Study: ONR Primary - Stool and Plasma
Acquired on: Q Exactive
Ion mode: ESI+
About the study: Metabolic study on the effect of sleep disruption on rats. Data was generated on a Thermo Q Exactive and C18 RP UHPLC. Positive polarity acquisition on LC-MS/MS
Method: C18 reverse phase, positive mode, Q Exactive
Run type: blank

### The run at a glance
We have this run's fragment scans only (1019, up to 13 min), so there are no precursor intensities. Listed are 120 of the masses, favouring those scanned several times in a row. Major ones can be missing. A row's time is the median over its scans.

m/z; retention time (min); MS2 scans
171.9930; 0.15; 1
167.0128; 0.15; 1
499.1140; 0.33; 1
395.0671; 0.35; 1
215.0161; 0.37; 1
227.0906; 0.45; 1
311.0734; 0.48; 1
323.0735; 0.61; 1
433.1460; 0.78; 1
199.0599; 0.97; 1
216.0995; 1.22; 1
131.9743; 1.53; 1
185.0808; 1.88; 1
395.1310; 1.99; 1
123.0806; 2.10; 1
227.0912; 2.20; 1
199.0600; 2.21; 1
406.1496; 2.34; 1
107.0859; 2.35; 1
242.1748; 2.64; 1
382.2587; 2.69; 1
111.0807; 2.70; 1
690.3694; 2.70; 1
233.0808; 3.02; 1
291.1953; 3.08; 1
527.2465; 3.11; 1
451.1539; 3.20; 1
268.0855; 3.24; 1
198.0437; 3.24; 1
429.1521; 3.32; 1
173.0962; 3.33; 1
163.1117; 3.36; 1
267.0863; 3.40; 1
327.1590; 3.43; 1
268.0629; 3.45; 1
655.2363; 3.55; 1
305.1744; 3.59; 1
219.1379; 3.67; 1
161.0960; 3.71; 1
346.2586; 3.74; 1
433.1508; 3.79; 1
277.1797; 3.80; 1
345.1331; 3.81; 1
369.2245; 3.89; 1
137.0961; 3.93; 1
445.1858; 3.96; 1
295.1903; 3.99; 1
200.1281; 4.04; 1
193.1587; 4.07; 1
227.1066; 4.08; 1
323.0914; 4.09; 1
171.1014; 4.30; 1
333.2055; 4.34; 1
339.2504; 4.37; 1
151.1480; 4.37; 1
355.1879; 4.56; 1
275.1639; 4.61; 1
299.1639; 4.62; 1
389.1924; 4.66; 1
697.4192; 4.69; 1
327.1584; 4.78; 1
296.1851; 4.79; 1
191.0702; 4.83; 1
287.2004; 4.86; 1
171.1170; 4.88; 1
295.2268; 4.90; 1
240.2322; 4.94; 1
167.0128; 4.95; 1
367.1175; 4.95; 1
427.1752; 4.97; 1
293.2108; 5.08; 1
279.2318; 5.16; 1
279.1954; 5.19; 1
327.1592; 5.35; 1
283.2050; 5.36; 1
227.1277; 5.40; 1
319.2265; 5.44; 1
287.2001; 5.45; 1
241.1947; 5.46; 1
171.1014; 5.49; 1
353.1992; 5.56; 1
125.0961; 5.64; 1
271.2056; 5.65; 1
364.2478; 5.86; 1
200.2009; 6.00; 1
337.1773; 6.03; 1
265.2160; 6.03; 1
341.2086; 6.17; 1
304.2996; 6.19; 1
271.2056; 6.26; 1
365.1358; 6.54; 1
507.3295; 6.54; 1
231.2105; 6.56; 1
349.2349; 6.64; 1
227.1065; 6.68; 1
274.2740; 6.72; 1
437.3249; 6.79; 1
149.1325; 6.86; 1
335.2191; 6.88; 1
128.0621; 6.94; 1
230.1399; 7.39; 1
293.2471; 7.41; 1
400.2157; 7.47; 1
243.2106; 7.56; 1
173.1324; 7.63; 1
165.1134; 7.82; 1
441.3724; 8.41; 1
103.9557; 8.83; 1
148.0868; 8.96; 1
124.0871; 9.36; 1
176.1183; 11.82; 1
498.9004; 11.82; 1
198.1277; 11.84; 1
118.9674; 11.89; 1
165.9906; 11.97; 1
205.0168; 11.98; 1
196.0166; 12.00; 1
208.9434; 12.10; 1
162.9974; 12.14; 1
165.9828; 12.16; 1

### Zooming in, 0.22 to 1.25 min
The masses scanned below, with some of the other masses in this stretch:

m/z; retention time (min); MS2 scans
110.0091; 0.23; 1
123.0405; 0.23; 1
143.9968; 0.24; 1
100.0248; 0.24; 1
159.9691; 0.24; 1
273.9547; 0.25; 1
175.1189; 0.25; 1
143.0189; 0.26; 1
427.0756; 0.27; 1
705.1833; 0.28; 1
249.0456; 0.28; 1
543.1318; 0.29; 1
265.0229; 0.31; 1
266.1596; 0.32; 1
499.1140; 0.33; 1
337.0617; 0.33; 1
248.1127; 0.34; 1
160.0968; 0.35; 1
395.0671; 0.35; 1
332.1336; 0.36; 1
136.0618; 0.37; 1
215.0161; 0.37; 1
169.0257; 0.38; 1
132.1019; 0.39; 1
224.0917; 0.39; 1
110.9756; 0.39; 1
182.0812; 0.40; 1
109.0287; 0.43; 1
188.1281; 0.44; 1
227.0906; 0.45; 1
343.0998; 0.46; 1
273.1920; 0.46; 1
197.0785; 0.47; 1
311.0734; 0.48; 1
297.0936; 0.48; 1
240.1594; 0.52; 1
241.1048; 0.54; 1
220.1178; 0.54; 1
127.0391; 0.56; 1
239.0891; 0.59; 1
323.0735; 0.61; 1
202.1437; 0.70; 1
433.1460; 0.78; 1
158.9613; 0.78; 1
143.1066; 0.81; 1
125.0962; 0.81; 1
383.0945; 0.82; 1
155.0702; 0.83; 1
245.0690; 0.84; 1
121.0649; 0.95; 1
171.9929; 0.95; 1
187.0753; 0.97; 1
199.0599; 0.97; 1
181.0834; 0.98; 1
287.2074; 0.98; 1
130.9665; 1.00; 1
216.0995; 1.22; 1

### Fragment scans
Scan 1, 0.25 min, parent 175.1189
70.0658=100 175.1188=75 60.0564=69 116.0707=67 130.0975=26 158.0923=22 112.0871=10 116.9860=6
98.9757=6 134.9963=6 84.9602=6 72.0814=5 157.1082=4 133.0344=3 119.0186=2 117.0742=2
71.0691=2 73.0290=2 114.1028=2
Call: Level 2: Arginine | C6H14N4O2 | [M+H]+ | N=C(N)NCCCC(N)C(=O)O

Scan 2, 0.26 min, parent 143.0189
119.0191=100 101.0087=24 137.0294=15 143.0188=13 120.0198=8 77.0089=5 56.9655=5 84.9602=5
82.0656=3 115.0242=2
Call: Likely magnesium adduct ion: MgC4H7O4+. Estimated probability 0.52.

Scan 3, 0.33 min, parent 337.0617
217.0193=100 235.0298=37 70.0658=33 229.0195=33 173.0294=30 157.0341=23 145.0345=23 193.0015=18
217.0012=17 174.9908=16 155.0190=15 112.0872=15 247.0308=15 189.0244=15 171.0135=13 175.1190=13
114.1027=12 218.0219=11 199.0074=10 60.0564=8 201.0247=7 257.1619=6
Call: Small ions: 114.1027 C5H12N3+, 112.0872 C5H10N3+. Formula: undetermined. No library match.

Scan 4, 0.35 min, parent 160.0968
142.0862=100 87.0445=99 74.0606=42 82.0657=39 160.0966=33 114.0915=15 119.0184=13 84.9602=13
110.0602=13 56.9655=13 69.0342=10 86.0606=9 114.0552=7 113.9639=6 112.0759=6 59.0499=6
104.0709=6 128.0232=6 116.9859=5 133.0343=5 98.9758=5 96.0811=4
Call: Assigned ions: 142.0862 C7H12NO2+, 87.0445 C4H7O2+, 74.0606 C3H8NO+. Likely formula C7H13NO3 ([M+H]+, ion C7H14NO3+). Estimated probability 0.83.

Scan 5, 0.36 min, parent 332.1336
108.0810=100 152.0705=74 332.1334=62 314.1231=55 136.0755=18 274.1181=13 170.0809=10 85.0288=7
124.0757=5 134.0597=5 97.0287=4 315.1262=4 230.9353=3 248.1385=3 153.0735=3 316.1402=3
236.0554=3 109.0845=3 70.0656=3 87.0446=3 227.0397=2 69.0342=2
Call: Mass differences fit H2O to 314.1231, C6H10O5 to 170.0809, C6H12O6 to 152.0705. Assigned ions: 152.0705 C8H10NO2+, 108.0810 C7H10N+. [M+H]+ of C14H21NO8; a weak lead is Pyridoxine + O-Hex, Cc1ncc(COC2OC(CO)C(O)C(O)C2O)c(CO)c1O or something close to it. Estimated probability 0.67. Class: Pyridines and derivatives.
Chance of each structure for C14H21NO8 [M+H]+: 0.24 Pyridoxine + O-Hex, Cc1ncc(COC2OC(CO)C(O)C(O)C2O)c(CO)c1O; 0.06 Cc1ncc(COCC2OC(O)C(O)C(O)C2O)c(CO)c1O; 0.04 Cc1ncc(COC2(CO)OC(CO)C(O)C2O)c(CO)c1O; 0.66 not listed

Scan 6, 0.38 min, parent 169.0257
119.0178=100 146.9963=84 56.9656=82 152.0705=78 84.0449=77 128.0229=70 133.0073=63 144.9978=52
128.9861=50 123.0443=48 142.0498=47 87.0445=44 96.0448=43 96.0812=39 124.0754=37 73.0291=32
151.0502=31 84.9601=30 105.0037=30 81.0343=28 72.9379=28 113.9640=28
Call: Small ions: 87.0445 C4H7O2+. Formula: undetermined. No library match.

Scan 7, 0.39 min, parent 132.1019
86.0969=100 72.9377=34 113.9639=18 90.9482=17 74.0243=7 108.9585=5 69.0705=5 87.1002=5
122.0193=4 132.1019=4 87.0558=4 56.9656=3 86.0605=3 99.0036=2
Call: Likely formula C6H13NO2 ([M+H]+, ion C6H14NO2+). Estimated probability 0.98. Class: Carboxylic acids and derivatives.
Chance of each structure for C6H13NO2 [M+H]+: 0.29 Leucine, CC(C)CC(N)C(=O)O; 0.12 Isoleucine, CCC(C)C(N)C(=O)O; 0.05 Norleucine, CCCCC(N)C(=O)O; 0.54 not listed

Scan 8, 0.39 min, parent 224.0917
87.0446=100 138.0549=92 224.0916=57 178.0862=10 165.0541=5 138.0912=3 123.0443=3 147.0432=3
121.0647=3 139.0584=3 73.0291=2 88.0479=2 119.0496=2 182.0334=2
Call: Likely formula C11H13NO4 ([M+H]+, ion C11H14NO4+). Estimated probability 0.85.

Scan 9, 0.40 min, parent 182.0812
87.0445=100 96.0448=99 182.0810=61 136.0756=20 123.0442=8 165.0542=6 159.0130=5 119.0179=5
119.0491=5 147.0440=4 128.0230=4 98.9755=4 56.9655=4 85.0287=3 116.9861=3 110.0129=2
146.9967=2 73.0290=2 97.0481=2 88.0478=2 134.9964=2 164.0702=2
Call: Assigned ions: 136.0756 C8H10NO+, 123.0442 C7H7O2+, 96.0448 C5H6NO+, 87.0445 C4H7O2+. The ion is C9H12NO3+. Estimated probability 1.00.

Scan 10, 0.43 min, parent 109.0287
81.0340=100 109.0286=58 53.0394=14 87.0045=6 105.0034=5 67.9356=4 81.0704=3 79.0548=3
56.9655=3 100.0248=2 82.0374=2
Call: The ion is C6H5O2+. Estimated probability 1.00.
Chance of each structure: 0.27 1,4-benzoquinone, O=C1C=CC(=O)C=C1 as [M+H]+; 0.10 5-Hydroxymethyl-2-furancarboxaldehyde, O=Cc1ccc(CO)o1 as [M+H-H2O]+; 0.06 1,2-Benzoquinone, O=C1C=CC=CC1=O as [M+H]+; 0.57 not listed

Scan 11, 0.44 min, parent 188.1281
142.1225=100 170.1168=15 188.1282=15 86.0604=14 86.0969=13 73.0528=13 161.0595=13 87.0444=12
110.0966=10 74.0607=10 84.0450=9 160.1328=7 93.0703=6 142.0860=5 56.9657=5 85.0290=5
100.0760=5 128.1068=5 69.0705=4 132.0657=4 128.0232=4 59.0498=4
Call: The ion is C9H18NO3+. Estimated probability 0.99. Class: Carboxylic acids and derivatives.
Chance of each structure for C9H19NO4 [M+H-H2O]+: 0.15 CC(C)CC(NC(C)C(O)O)C(=O)O; 0.03 CCC(C)C(NC(C)C(O)O)C(=O)O; 0.82 not listed

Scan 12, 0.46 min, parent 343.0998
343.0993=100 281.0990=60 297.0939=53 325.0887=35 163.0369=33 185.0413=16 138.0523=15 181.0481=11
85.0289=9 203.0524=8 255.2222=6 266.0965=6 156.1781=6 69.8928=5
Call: Mass differences fit CH2O2 to 297.0939, C6H10O5 to 181.0481, C6H12O6 to 163.0369. Likely formula C13H20O9 ([M+Na]+, ion C13H20NaO9+).

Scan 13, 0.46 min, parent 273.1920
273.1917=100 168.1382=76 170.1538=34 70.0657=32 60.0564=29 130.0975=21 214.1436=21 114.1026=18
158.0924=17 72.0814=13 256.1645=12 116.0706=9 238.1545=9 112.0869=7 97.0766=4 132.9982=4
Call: Assigned ions: 170.1538 C10H20NO+, 168.1382 C10H18NO+, 130.0975 C5H12N3O+, 70.0657 C4H8N+. Likely formula C12H24N4O3 ([M+H]+, ion C12H25N4O3+). Estimated probability 0.97.

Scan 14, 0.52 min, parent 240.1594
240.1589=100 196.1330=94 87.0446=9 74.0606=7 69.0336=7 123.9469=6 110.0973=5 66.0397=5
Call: Assigned ions: 196.1330 C11H18NO2+, 87.0446 C4H7O2+, 74.0606 C3H8NO+. The ion is C13H22NO3+. Estimated probability 0.93.
Chance of each structure for C13H21NO3 [M+H]+: 0.11 CC1OC2(CN3CCC2CC3)CC12OCCO2; 0.05 CC1OCCC1C(=O)N1C2CCC1CC(O)C2; 0.04 CC1OCCC1C(=O)N1CC2CCC(O)C2C1; 0.03 CCC12CCC(CC=O)N1C(C)(C)COC2=O; 0.77 not listed

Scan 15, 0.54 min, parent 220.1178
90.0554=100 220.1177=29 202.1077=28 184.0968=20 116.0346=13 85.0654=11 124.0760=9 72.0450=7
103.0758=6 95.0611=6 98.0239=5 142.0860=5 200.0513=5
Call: Neutral formula C9H17NO5 ([M+H]+); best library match pantothenic acid, SMILES CC(C)(CO)C(O)C(=O)NCCC(=O)O.

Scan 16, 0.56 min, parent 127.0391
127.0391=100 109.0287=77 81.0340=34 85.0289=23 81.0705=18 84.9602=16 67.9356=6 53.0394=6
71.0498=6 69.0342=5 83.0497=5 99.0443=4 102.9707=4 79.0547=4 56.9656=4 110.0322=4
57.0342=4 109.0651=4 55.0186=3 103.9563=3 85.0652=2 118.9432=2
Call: The ion is C6H7O3+. Estimated probability 1.00.

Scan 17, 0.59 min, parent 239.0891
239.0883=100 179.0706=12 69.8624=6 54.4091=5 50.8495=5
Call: Tentative composition C10H16NaO5+. Another ion of the same compound would help confirm this.

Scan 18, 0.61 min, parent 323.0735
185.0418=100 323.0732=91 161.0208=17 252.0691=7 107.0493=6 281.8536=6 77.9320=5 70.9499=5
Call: Mass differences fit C6H10O5 to 161.0208. Peaks explained: 185.0418 C6H10NaO5+, 161.0208 C7H6NaO3+, 107.0493 C7H7O+. Likely formula C13H16O8 ([M+Na]+, ion C13H16NaO8+). Estimated probability 0.76.
Chance of each structure for C13H16O8 [M+Na]+: 0.07 1-(4-Hydroxybenzoyl)glucose, O=C(OC1OC(CO)C(O)C(O)C1O)c1ccc(O)cc1; 0.05 O=C(O)c1cccc(OC2OC(CO)C(O)C(O)C2O)c1; 0.04 Benzoic acid + 1O, O-Hex, O=C(O)c1ccccc1OC1OC(CO)C(O)C(O)C1O; 0.84 not listed

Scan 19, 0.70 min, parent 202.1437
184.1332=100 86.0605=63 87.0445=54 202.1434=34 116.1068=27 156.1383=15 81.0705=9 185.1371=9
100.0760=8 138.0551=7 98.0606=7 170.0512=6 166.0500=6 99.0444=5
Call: Likely formula C10H19NO3 ([M+H]+, ion C10H20NO3+). Estimated probability 0.90.

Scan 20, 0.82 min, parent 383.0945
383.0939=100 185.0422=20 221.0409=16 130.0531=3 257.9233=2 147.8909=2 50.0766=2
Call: Tentative composition C15H20NaO10+.

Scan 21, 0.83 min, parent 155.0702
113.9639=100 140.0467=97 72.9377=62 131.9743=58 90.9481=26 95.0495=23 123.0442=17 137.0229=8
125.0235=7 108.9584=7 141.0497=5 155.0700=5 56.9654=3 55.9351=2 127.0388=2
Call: Mass differences fit CH4O to 123.0442, C2H4O2 to 95.0495. Likely formula C8H10O3 ([M+H]+, ion C8H11O3+). Much of the strong signal is not assigned to this ion.

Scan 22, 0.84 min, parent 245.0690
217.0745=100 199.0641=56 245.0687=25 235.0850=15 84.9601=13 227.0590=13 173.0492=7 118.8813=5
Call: Reads as metal adduct ion. Estimated probability 0.85.

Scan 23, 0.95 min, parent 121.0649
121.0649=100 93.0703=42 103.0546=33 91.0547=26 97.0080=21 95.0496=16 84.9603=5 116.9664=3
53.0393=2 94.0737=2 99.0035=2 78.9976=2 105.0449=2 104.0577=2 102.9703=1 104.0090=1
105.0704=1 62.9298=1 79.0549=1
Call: The ion is C8H9O+. Estimated probability 1.00.

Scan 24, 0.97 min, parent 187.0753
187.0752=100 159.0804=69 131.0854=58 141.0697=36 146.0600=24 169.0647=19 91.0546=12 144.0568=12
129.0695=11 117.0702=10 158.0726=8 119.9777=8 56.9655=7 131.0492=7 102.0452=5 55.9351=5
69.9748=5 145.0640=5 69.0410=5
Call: Assigned ions: 169.0647 C12H9O+, 159.0804 C11H11O+, 141.0697 C11H9+, 131.0854 C10H11+, 129.0695 C10H9+, 91.0546 C7H7+. The ion is C12H11O2+. Estimated probability 1.00.

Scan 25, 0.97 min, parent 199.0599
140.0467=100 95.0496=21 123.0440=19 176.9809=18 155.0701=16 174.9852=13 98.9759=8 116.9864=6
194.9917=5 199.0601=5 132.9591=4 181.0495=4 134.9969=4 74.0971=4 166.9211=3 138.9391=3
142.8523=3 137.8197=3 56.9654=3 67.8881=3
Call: Mass differences fit CO2 to 155.0701. [M+H]+ of C9H10O5, probably Syringic acid, COc1cc(C(=O)O)cc(OC)c1O. Estimated probability 0.76. Class: Benzene and substituted derivatives. This scan alone may not settle the call.
Chance of each structure for C9H10O5 [M+H]+: 0.76 Syringic acid, COc1cc(C(=O)O)cc(OC)c1O; 0.24 not listed

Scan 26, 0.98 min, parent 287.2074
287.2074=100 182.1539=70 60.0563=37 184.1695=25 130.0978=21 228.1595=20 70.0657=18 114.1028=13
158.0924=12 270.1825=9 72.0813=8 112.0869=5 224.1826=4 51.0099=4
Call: Likely formula C13H26N4O3 ([M+H]+, ion C13H27N4O3+). Estimated probability 0.97. Class: Carboxylic acids and derivatives.

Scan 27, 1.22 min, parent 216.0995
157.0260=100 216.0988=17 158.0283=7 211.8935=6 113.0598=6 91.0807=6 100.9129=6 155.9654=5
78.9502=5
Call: The ion is C11H15NNaO2+. Another ion of the same compound would help confirm this. Estimated probability 0.98.

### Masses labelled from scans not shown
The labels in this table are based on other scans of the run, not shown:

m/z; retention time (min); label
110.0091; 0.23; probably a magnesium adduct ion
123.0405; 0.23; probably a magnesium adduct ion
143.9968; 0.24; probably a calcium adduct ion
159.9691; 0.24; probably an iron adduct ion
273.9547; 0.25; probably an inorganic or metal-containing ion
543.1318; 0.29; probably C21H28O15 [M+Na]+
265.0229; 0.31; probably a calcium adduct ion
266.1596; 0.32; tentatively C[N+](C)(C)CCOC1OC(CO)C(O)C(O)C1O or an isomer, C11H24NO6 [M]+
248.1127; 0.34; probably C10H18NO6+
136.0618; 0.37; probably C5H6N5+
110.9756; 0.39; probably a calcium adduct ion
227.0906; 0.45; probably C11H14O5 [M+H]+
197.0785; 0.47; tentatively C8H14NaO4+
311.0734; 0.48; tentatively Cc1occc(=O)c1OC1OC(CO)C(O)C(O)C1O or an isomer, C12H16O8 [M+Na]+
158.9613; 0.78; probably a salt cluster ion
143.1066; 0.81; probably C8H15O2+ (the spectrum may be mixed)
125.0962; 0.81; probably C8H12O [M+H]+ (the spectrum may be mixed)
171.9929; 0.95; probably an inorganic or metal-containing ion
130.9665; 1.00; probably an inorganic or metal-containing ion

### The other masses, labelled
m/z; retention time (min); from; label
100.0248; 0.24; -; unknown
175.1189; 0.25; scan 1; putatively Arginine, C6H14N4O2 [M+H]+
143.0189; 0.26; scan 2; probably a magnesium adduct ion
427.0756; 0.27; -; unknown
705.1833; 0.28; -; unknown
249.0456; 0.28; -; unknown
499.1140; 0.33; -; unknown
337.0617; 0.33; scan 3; unknown
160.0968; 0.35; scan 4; probably C7H13NO3 [M+H]+
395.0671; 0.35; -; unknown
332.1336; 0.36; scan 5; tentatively Pyridoxine + O-Hex or an isomer, C14H21NO8 [M+H]+
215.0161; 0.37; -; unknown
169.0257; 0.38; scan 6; unknown
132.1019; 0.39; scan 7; probably C6H13NO2 [M+H]+
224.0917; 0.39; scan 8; probably C11H13NO4 [M+H]+
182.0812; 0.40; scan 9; C9H12NO3+
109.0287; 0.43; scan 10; C6H5O2+
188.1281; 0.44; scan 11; C9H18NO3+
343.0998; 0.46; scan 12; probably C13H20O9 [M+Na]+
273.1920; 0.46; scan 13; probably C12H24N4O3 [M+H]+
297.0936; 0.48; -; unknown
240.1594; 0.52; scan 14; C13H22NO3+
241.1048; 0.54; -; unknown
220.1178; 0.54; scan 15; putatively pantothenic acid, C9H17NO5 [M+H]+
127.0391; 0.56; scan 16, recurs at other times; C6H7O3+ (perhaps background, or a peak's tail)
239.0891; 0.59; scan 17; tentatively C10H16NaO5+
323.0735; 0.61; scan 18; probably C13H16O8 [M+Na]+
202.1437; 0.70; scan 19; probably C10H19NO3 [M+H]+
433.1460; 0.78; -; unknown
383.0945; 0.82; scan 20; tentatively C15H20NaO10+
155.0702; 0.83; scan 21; probably C8H10O3 [M+H]+ (the spectrum may be mixed)
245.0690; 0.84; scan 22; probably a metal adduct ion
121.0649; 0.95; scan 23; C8H9O+
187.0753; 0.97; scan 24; C12H11O2+
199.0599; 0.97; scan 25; likely Syringic acid, C9H10O5 [M+H]+
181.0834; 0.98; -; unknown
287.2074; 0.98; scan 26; probably C13H26N4O3 [M+H]+
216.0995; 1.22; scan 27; probably C11H15NNaO2+